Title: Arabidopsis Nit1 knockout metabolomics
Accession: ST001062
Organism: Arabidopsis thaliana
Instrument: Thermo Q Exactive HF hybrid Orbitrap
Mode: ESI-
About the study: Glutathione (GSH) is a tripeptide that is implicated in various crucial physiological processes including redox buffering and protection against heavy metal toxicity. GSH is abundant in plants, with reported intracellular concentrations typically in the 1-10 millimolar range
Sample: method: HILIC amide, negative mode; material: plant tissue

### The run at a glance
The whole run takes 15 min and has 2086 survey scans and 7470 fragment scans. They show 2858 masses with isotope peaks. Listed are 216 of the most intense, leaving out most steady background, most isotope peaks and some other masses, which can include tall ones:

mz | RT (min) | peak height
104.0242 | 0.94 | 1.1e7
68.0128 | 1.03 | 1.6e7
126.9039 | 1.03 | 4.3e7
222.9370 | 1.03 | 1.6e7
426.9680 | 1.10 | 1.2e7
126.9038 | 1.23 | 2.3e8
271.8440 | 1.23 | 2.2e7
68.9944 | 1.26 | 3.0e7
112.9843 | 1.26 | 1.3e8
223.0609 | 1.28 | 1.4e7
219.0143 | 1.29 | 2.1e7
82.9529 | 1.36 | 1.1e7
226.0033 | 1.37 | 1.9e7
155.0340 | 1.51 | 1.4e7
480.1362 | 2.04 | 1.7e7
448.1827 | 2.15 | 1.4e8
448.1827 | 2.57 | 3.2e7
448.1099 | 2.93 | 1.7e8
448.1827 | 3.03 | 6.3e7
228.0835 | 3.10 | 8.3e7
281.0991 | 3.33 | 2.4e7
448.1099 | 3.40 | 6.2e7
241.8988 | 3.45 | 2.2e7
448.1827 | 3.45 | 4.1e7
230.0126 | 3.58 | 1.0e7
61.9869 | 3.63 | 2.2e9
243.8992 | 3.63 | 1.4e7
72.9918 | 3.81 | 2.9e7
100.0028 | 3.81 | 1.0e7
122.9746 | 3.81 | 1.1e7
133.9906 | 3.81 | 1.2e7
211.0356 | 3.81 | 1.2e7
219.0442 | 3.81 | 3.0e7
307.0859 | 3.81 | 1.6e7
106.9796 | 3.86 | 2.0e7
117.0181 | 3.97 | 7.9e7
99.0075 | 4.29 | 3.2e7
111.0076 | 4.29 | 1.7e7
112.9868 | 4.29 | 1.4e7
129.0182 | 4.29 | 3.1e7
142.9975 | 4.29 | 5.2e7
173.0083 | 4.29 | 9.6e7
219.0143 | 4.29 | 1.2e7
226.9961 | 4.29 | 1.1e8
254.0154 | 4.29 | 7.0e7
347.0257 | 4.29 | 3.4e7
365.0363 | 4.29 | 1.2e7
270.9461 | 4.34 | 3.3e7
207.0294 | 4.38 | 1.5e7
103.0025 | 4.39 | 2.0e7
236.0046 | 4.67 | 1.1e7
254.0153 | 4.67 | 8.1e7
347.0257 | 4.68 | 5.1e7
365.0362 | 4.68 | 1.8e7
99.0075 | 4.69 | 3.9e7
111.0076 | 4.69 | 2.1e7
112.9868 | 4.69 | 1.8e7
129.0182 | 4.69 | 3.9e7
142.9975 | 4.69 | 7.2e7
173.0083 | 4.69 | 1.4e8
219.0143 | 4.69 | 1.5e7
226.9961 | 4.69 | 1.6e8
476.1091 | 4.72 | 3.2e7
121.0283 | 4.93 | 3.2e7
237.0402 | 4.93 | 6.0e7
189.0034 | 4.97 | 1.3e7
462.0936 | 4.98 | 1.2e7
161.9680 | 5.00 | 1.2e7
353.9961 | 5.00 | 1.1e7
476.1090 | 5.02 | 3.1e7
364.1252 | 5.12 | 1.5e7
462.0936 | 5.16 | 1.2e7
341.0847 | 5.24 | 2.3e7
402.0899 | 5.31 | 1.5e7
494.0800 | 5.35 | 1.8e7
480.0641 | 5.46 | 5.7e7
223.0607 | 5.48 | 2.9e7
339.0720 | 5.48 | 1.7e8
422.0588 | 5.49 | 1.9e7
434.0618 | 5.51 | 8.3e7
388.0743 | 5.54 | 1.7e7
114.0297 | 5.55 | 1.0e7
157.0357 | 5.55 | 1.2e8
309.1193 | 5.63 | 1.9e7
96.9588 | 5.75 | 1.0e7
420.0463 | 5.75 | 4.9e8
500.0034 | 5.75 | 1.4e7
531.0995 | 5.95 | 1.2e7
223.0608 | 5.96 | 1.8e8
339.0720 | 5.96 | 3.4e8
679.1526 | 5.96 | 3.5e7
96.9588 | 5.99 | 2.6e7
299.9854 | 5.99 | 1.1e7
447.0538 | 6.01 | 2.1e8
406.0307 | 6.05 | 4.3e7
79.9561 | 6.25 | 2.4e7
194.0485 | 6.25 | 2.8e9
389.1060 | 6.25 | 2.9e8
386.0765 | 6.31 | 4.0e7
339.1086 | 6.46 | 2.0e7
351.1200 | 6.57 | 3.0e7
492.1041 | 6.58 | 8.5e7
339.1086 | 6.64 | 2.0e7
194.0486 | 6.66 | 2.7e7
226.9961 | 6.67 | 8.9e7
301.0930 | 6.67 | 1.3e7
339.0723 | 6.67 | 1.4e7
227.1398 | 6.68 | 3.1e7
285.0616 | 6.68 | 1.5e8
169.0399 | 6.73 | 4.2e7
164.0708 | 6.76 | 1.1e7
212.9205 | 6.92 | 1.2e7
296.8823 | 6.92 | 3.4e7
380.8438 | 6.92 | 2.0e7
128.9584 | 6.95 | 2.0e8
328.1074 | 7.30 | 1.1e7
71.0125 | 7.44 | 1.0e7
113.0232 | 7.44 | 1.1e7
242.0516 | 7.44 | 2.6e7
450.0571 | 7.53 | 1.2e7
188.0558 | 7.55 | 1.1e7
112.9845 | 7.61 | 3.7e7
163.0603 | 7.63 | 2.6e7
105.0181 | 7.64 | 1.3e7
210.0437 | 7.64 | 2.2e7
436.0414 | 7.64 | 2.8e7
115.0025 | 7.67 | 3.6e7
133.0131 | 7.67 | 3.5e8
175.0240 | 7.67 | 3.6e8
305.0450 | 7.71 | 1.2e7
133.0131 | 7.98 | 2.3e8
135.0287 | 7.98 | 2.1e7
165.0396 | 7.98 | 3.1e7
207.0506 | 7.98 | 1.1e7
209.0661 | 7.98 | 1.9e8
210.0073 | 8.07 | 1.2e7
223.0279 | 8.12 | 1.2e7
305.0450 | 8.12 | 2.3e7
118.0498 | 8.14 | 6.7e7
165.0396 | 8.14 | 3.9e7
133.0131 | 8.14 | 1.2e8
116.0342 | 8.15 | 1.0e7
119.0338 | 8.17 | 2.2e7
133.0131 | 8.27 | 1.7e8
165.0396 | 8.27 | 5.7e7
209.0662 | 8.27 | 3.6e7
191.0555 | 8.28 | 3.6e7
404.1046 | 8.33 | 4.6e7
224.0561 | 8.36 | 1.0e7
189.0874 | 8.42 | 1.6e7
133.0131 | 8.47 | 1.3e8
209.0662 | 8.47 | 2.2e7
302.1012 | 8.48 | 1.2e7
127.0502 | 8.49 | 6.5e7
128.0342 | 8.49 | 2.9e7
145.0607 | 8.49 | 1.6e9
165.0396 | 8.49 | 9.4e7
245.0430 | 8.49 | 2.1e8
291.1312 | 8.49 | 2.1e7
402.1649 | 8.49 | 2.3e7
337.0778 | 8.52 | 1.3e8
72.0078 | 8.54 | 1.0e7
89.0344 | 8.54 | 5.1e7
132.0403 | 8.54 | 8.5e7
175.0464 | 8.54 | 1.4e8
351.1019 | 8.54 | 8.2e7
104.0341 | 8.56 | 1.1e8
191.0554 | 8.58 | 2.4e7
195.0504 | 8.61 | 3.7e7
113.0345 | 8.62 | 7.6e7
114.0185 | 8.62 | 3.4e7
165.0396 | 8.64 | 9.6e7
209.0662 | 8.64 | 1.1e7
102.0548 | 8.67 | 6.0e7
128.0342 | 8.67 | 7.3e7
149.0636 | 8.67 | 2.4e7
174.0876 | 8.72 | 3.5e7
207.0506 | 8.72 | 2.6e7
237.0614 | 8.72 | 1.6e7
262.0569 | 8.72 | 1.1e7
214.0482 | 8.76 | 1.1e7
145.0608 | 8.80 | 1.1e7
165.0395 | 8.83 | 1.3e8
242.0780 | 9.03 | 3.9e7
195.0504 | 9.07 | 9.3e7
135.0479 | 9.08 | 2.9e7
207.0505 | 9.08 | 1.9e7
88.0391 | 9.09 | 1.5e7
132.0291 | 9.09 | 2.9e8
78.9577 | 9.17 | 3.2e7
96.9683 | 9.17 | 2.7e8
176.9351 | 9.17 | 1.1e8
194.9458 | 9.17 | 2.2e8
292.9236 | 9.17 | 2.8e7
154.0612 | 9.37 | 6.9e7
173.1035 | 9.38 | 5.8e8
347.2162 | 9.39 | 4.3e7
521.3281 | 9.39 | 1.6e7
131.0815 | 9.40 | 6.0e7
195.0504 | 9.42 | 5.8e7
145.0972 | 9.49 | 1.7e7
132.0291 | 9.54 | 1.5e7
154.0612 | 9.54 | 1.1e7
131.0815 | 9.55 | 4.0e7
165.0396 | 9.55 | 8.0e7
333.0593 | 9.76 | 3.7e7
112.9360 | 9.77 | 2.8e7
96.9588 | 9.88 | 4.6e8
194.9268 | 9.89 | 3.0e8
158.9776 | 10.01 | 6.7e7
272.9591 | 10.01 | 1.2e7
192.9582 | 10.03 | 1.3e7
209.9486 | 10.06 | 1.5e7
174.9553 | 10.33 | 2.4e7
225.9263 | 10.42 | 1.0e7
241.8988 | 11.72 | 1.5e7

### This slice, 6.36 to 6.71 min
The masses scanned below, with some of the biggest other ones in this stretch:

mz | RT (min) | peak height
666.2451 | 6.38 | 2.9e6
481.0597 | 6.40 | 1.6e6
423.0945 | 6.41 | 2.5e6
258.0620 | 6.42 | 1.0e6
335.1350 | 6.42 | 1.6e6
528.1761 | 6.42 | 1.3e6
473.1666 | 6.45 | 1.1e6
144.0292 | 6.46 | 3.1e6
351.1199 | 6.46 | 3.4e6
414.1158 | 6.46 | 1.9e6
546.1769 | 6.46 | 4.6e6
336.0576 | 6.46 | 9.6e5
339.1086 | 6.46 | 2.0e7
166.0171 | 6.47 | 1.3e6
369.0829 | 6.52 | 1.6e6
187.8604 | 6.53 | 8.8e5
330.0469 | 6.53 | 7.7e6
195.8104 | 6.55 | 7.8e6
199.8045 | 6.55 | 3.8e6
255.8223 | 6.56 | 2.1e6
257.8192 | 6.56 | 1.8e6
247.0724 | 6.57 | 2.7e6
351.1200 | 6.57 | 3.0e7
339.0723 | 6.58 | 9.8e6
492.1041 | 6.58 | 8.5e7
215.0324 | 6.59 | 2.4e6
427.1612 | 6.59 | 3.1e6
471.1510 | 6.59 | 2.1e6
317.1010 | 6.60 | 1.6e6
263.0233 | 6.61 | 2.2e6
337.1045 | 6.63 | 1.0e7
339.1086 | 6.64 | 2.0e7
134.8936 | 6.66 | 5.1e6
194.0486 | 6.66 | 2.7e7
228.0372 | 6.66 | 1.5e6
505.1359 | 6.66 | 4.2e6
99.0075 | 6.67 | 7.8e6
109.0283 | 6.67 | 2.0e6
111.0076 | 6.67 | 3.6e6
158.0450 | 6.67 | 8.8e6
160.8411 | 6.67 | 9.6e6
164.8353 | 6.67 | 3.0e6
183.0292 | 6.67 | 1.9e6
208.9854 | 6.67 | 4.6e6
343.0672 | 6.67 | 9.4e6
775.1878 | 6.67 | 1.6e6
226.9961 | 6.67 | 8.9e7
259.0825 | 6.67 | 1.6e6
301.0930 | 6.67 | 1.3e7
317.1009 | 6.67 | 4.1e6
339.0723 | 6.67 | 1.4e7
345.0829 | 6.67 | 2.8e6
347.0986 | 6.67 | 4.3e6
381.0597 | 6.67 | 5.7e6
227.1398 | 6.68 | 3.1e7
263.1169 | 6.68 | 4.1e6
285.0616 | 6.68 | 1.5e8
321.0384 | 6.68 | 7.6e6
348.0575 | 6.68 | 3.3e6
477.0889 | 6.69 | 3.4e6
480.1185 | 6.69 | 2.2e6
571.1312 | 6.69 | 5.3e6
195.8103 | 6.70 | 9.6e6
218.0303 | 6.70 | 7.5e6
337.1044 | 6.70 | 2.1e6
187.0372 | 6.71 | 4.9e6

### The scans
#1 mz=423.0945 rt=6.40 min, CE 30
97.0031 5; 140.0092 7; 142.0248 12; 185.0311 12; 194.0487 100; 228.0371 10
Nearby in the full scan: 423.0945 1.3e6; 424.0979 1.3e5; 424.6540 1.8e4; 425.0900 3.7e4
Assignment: Tentative formulas, best first: C13H20N4O10P-, score 0.09. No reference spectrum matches.

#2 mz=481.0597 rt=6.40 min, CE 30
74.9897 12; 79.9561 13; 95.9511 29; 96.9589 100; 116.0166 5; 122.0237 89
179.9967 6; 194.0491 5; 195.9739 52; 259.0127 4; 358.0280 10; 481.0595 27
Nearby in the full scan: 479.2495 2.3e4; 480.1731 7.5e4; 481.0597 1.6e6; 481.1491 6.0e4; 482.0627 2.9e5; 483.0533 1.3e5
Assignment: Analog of Glucomalcomiin (O=C(OCCCC(=NOS(=O)(=O)O)SC1OC(CO)C(O)C(O)C1O)c1ccccc1); mass difference +0.9952, +N -CH. (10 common, 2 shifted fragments) Formula C16H22N2O11S2, [M-H]-.
Annotated peaks: 74.9897: C2H3OS- | 96.9589: HO4S- | 116.0166: C4H6NOS- | 122.0237: C6H4NO2- | 179.9967: C4H6NO5S- | 481.0595: precursor

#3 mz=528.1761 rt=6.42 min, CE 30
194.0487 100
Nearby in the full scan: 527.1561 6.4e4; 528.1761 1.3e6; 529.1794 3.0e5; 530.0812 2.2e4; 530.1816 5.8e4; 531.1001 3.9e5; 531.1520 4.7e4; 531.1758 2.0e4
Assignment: Best ion formula, uncertain: C23H30NO13-. This ion alone may not settle the call. Some main peaks are unassigned, so the spectrum may be mixed.

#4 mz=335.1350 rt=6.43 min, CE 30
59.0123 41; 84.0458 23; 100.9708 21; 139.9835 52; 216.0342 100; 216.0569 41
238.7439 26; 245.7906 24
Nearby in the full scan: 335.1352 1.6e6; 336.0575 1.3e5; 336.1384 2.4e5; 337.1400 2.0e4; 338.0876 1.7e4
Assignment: Best ion formula, uncertain: C14H23O9-. A better scan would help confirm this. Some main peaks are unassigned, so the spectrum may be mixed.

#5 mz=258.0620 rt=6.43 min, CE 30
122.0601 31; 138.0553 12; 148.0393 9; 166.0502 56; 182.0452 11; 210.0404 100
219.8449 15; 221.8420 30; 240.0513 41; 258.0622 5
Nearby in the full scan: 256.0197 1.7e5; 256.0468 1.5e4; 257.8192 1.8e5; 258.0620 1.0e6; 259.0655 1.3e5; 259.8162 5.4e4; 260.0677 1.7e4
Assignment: Best ion formula, uncertain: C10H12NO7-. (p = 0.50).
Annotated peaks: 122.0601: C7H8NO- | 138.0553: C7H8NO2- | 148.0393: C8H6NO2- | 166.0502: C8H8NO3- | 182.0452: C8H8NO4- | 210.0404: C9H8NO5- | 258.0622: precursor

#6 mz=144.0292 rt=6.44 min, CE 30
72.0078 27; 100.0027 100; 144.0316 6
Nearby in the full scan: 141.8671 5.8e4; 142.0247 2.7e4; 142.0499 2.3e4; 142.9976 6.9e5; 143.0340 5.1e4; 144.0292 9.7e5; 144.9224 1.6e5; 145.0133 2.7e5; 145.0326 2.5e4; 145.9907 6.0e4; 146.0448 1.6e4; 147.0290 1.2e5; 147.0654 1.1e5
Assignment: C5H6NO4-; most likely C5H7NO4 as [M-H]-. No structure assigned. (p = 0.97).
Annotated peaks: 72.0078: C2H2NO2- | 100.0027: C3H2NO3-

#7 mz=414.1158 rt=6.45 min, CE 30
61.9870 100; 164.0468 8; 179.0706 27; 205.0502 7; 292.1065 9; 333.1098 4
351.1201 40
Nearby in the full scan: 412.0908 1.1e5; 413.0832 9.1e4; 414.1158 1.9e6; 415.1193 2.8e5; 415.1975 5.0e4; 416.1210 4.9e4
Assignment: No formula scored well. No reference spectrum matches.

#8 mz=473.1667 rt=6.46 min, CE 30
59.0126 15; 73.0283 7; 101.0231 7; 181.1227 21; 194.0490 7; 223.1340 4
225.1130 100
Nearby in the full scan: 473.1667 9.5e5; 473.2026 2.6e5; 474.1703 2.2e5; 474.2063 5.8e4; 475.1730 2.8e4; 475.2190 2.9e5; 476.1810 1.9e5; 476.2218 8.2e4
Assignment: Best ion formula, uncertain: C21H29O12-. This ion alone may not settle the call.

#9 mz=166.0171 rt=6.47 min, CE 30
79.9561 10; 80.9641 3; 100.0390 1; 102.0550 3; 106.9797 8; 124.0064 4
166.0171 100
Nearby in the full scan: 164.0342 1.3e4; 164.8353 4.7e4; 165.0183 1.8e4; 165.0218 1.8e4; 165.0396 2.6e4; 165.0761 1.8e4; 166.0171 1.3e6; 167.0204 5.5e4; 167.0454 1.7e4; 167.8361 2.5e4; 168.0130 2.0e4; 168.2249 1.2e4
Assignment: Likely N-Acetyltaurine, CC(=O)NCCS(=O)(=O)O (C4H9NO4S, [M-H]-). (p = 0.75).
Structure candidates for C4H9NO4S [M-H]-, most likely first: N-Acetyltaurine, CC(=O)NCCS(=O)(=O)O (75%) | not listed (25%)
Annotated peaks: 80.9641: HO3S- | 100.0390: C4H6NO2- | 102.0550: C4H8NO2- | 106.9797: C2H3O3S- | 124.0064: C2H6NO3S- taurine | 166.0171: precursor

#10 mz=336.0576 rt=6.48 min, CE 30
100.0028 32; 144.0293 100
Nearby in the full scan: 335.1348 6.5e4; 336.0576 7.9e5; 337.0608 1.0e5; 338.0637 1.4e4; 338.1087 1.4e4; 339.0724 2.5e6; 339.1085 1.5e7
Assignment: Tentative formulas, best first: C11H14NO11-, score 0.62; C10H15N3O8P-, score 0.10. If right, neutral C11H15NO11, [M-H]-. Under C11H14NO11-: peaks explained: 144.0293 C5H6NO4-, 100.0028 C3H2NO3-. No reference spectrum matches.

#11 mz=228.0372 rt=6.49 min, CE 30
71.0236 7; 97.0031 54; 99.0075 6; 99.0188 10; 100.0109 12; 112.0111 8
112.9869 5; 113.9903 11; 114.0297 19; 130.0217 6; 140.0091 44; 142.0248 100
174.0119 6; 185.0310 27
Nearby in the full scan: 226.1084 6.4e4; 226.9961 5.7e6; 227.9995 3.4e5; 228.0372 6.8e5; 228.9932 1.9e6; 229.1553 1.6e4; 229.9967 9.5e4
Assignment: Best ion formula, uncertain: C6H6N5O5-. (p = 0.71).
Annotated peaks: 71.0236: C2H3N2O- | 97.0031: C3HN2O2- | 99.0188: C3H3N2O2- | 114.0297: C3H4N3O2- | 140.0091: C4H2N3O3- | 142.0248: C4H4N3O3- | 185.0310: C5H5N4O4-

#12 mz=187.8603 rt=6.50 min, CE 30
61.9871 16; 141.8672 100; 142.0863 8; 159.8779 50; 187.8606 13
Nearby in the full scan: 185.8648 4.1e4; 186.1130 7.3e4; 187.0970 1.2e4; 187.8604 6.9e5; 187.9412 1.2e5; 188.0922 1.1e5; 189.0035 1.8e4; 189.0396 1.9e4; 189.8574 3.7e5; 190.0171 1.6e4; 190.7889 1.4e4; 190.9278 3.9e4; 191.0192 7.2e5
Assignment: Reads as inorganic or metal-containing ion. (p = 0.80)

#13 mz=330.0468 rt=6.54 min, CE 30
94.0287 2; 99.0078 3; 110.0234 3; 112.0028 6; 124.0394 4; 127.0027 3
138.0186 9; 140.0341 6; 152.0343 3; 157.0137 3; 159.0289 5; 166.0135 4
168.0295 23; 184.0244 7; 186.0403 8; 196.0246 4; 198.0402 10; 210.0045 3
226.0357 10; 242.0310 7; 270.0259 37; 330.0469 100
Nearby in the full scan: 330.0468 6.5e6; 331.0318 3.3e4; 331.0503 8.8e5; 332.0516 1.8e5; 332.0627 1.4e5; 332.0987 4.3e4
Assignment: By mass alone: 140.0341 C6H6NO3-, 127.0027 C5H3O4-, 112.0028 C4H2NO3-, 110.0234 C5H4NO2-, 99.0078 C4H3O3-. No formula scored well. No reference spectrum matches.

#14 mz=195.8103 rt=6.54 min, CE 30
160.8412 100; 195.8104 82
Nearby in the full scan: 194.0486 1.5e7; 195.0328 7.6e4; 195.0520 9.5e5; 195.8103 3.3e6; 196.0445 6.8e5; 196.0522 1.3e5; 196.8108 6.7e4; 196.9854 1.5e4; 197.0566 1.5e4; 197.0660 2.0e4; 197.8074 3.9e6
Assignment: Reads as inorganic or metal-containing ion. A better scan would help confirm this. (p = 0.78)

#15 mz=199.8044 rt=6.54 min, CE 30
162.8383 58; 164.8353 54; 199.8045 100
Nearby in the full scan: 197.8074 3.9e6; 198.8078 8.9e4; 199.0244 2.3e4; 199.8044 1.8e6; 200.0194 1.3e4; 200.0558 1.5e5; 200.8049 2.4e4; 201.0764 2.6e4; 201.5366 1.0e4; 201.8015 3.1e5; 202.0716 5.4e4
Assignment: Reads as inorganic or metal-containing ion. A better scan would help confirm this. (p = 0.78)

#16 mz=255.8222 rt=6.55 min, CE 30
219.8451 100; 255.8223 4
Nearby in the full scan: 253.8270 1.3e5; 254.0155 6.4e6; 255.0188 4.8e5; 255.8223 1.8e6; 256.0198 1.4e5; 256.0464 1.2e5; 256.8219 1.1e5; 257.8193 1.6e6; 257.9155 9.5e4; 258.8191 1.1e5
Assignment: Reads as inorganic or metal-containing ion. A better scan would help confirm this. (p = 0.78)

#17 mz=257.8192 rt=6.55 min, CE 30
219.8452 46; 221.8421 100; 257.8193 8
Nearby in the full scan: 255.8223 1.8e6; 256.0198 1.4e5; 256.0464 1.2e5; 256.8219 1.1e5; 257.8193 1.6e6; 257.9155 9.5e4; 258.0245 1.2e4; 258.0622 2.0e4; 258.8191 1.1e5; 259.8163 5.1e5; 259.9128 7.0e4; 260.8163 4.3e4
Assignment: Reads as inorganic or metal-containing ion. (p = 0.80)

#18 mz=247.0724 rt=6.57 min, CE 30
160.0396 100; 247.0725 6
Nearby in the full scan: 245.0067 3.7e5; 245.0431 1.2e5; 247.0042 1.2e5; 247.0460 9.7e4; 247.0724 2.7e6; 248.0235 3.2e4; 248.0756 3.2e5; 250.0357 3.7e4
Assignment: C12H11N2O4-; most likely C12H12N2O4 as [M-H]-. No structure assigned. (p = 0.82).
Annotated peaks: 160.0396: C9H6NO2- | 247.0725: precursor

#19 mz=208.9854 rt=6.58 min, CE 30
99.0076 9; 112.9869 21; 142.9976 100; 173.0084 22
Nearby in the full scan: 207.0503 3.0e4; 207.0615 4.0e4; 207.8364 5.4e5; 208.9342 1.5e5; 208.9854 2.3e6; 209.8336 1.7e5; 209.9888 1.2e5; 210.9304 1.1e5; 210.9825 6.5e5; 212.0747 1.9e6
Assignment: Tentatively Dehydroascorbic acid, O=C1OC(C(O)CO)C(=O)C1=O or a related isomer (C6H6O6, [M+Cl]-). (p = 0.56).
Structure candidates for C6H6O6 [M+Cl]-, most likely first: Dehydroascorbic acid, O=C1OC(C(O)CO)C(=O)C1=O (40%) | not listed (60%)
Annotated peaks: 99.0076: C4H3O3- | 112.9869: C4HO4- | 142.9976: C5H3O5- | 173.0084: C6H5O6-

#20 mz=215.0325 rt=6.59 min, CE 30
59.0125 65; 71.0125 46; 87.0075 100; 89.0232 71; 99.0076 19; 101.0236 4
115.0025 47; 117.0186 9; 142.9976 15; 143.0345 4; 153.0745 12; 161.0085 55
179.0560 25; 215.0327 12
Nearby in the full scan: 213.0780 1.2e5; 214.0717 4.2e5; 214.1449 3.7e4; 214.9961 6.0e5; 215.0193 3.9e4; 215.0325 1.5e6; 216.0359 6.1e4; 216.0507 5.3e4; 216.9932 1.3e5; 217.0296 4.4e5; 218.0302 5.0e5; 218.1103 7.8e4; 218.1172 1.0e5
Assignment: Tentative formulas, best first: C5H12O7P-, score 0.67; C6H12ClO6-, score 0.22. If right, neutral C5H13O7P, [M-H]-. Under C5H12O7P-: fragment formulas: 117.0186 C4H5O4-, 115.0025 C4H3O4-, 101.0236 C4H5O3-, 99.0076 C4H3O3-, 89.0232 C3H5O3-, 87.0075 C3H3O3-, 71.0125 C3H3O2-, 59.0125 C2H3O2-. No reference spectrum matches.

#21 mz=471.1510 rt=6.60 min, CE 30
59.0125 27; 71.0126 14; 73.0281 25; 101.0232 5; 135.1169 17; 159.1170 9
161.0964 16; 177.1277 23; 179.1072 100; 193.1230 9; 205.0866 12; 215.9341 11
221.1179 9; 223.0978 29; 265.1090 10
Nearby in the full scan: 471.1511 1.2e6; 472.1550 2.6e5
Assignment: Best ion formula, uncertain: C21H27O12-. (p = 0.80).
Annotated peaks: 59.0125: C2H3O2- | 71.0126: C3H3O2- | 73.0281: C3H5O2- | 101.0232: C4H5O3- | 135.1169: C10H15- | 159.1170: C12H15- | 161.0964: C11H13O- | 177.1277: C12H17O- | 179.1072: C11H15O2- | 193.1230: C12H17O2- | 205.0866: C12H13O3- | 221.1179: C13H17O3-

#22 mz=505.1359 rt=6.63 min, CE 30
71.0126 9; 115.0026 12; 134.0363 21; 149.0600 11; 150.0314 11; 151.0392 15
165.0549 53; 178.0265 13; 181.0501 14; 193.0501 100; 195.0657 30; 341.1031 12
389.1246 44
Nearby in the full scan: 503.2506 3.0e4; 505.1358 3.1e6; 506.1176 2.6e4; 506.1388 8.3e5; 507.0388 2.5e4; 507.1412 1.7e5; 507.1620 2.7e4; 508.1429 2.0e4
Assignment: [M-H]- of C24H26O12; best candidate, uncertain: Feruloylmalate(4-O-8)Coniferyl alcohol-2, COc1cc(C(O)C(CO)Oc2ccc(C=CC(=O)OC(CC(=O)O)C(=O)O)cc2OC)ccc1O. (p = 0.65).
Structure candidates for C24H26O12 [M-H]-, most likely first: Feruloylmalate(4-O-8)Coniferyl alcohol-2, COc1cc(C(O)C(CO)Oc2ccc(C=CC(=O)OC(CC(=O)O)C(=O)O)cc2OC)ccc1O (65%) | not listed (35%)
Annotated peaks: 71.0126: C3H3O2- | 115.0026: C4H3O4- | 134.0363: C8H6O2-• | 149.0600: C9H9O2- | 150.0314: C8H6O3-• | 151.0392: C8H7O3- | 165.0549: C9H9O3- | 178.0265: C9H6O4-• | 181.0501: C9H9O4- | 193.0501: C10H9O4- | 195.0657: C10H11O4-

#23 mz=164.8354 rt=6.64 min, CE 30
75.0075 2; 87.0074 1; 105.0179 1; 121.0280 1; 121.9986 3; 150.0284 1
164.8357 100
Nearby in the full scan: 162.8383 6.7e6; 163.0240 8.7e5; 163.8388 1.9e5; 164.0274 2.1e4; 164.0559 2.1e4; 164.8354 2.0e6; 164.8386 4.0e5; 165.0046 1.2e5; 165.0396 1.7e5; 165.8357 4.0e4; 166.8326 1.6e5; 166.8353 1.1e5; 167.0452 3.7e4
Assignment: No formula scored well. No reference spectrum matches.

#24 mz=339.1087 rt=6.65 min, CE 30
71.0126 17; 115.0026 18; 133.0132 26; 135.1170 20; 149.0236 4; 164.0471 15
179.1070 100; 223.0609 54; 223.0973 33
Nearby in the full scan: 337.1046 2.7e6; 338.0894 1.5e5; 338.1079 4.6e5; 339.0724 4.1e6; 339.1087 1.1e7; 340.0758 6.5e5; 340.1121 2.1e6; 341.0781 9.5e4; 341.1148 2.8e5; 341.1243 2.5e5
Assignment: C16H19O8-; most likely C16H20O8 as [M-H]-. No structure assigned. (p = 0.87).
Annotated peaks: 71.0126: C3H3O2- | 115.0026: C4H3O4- | 133.0132: C4H5O5- | 135.1170: C10H15- | 149.0236: C8H5O3- | 164.0471: C9H8O3-• | 179.1070: C11H15O2-

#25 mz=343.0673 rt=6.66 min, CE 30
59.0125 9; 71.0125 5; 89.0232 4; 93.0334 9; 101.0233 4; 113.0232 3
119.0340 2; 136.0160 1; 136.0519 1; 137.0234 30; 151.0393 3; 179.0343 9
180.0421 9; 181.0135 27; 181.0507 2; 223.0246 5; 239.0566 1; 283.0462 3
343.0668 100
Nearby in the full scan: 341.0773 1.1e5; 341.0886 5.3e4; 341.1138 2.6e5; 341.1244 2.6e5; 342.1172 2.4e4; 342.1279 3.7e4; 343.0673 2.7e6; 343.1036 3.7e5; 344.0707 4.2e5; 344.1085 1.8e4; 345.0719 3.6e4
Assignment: Mass differences fit C6H10O5 to 181.0135. By mass alone: 113.0232 C5H5O3-, 101.0233 C4H5O3-, 89.0232 C3H5O3-, 71.0125 C3H3O2-, 59.0125 C2H3O2-. Tentative formulas, best first: C15H11N4O6-, score 0.11. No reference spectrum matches. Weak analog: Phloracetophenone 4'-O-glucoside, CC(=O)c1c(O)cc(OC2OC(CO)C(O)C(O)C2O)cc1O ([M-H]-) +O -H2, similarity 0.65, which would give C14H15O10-.

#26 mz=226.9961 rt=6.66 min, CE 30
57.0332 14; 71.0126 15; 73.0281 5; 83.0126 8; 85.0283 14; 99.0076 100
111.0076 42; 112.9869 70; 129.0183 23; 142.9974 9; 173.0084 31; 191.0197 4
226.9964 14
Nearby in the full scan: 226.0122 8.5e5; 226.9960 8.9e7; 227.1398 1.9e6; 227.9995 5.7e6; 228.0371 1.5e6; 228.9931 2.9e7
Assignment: C6H8ClO7-; most likely C6H9ClO7 as [M-H]-. No structure assigned. (p = 0.81).
Structure candidates, most likely first: O=C1OC(C(O)CO)C2(O)OC12O as [M+Cl]- (8%) | 5-[(1S)-1,2-dihydroxyethyl]-4-hydroperoxyoxolane-2,3-dione, O=C1OC(C(O)CO)C(OO)C1=O as [M+Cl]- (7%) | 5-[(1S)-1,2-dihydroxyethyl]-3,3-dihydroxyoxolane-2,4-dione, O=C1OC(C(O)CO)C(=O)C1(O)O as [M+Cl]- (6%) | O=C(O)C(O)C(O)C(Cl)C(O)C(=O)O as [M-H]- (in silico) (4%) | not listed (75%)
Annotated peaks: 57.0332: C3H5O- | 71.0126: C3H3O2- | 73.0281: C3H5O2- | 83.0126: C4H3O2- | 85.0283: C4H5O2- | 99.0076: C4H3O3- | 111.0076: C5H3O3- | 112.9869: C4HO4- | 129.0183: C5H5O4- | 142.9974: C5H3O5- | 173.0084: C6H5O6- | 226.9964: precursor

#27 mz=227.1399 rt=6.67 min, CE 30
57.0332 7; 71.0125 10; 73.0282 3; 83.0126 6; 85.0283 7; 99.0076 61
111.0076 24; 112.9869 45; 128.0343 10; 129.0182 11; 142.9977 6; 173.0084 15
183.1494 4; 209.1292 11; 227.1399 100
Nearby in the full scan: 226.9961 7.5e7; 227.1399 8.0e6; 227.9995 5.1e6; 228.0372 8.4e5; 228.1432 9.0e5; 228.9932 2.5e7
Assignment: C11H19N2O3-; most likely C11H20N2O3 as [M-H]-. No structure assigned. (p = 0.87) The spectrum may be mixed.
Structure candidates for C11H20N2O3 [M-H]-, most likely first: 2-amino-5-(cyclohexylamino)-5-oxopentanoic acid, NC(CCC(=O)NC1CCCCC1)C(=O)O (44%) | not listed (56%)
Annotated peaks: 57.0332: C3H5O- | 71.0125: C3H3O2- | 73.0282: C3H5O2- | 83.0126: C4H3O2- | 85.0283: C4H5O2- | 99.0076: C4H3O3- | 111.0076: C5H3O3- | 128.0343: C5H6NO3- | 183.1494: C10H19N2O- | 227.1399: precursor

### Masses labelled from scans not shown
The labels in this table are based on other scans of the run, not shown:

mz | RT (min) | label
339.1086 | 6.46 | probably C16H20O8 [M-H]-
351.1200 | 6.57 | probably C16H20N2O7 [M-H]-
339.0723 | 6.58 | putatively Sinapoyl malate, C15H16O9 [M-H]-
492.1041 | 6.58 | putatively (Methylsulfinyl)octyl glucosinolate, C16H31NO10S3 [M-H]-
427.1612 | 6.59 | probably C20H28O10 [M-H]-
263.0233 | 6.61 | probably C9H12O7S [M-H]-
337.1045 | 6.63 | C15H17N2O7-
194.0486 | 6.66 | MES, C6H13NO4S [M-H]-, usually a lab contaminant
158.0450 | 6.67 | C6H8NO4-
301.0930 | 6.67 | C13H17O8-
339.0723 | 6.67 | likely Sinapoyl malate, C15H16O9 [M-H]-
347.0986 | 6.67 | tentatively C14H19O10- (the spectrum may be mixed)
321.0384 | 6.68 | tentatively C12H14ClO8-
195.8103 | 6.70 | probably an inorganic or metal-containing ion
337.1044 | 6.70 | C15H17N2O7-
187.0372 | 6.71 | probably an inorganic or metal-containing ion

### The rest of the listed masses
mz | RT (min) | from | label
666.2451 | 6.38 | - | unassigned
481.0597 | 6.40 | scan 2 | probably C16H22N2O11S2 [M-H]-
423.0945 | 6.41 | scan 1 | unassigned
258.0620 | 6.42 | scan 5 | tentatively C10H12NO7-
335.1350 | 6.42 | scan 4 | tentatively C14H23O9- (the spectrum may be mixed)
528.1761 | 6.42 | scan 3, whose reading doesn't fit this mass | unassigned
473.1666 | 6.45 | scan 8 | tentatively C21H29O12-
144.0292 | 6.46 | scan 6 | probably C5H7NO4 [M-H]-
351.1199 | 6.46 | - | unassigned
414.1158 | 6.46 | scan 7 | unassigned
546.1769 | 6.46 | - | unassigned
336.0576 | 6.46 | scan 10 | unassigned
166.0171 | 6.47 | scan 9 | likely N-Acetyltaurine, C4H9NO4S [M-H]-
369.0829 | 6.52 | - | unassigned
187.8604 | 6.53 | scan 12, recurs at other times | probably an inorganic or metal-containing ion (perhaps background, or a peak's tail)
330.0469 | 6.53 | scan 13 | unassigned
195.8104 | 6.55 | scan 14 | probably an inorganic or metal-containing ion
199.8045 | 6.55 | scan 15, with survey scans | probably an isotope peak of 197.8074
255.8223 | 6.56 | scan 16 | probably an inorganic or metal-containing ion
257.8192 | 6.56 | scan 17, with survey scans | probably an isotope peak of 255.8223
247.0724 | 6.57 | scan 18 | probably C12H12N2O4 [M-H]-
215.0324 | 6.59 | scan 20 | unassigned
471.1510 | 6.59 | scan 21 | tentatively C21H27O12-
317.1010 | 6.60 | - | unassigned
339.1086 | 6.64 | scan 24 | probably C16H20O8 [M-H]-
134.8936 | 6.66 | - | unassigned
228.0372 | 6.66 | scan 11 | tentatively C6H6N5O5-
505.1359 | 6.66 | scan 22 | tentatively Feruloylmalate(4-O-8)Coniferyl alcohol-2, C24H26O12 [M-H]-
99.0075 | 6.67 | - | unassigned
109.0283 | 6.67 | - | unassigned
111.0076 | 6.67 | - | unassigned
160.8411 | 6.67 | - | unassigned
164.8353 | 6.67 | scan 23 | unassigned
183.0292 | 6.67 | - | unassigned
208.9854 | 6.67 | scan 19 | tentatively Dehydroascorbic acid or an isomer, C6H6O6 [M+Cl]-
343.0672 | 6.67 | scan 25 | unassigned
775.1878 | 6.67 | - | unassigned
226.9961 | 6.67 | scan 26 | probably C6H9ClO7 [M-H]-
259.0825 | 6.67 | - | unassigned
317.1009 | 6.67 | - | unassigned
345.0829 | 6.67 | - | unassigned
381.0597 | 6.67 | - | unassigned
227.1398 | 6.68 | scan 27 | probably C11H20N2O3 [M-H]- (the spectrum may be mixed)
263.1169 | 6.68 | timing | probably [M+Cl]- of the molecule that gives 227.1398 (C11H20N2O3)
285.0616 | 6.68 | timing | probably [M-H]- of the molecule that gives 321.0384 (tentatively C12H14O8)
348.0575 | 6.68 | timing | probably [M+NO3]- of the molecule that gives 321.0384 (tentatively C12H14O8)
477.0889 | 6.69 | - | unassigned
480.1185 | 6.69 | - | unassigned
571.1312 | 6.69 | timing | probably [2M-H]- of the molecule that gives 321.0384 (tentatively C12H14O8)
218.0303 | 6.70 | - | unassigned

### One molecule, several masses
- At 6.68 min, 2 masses probably come from one molecule, C11H20N2O3: 227.1398 [M-H]- and 263.1169 [M+Cl]-.
- At 6.68 min, 4 masses probably come from one molecule, C12H14O8: 321.0384 [M+Cl]-, 285.0616 [M-H]-, 348.0575 [M+NO3]- and 571.1312 [2M-H]-.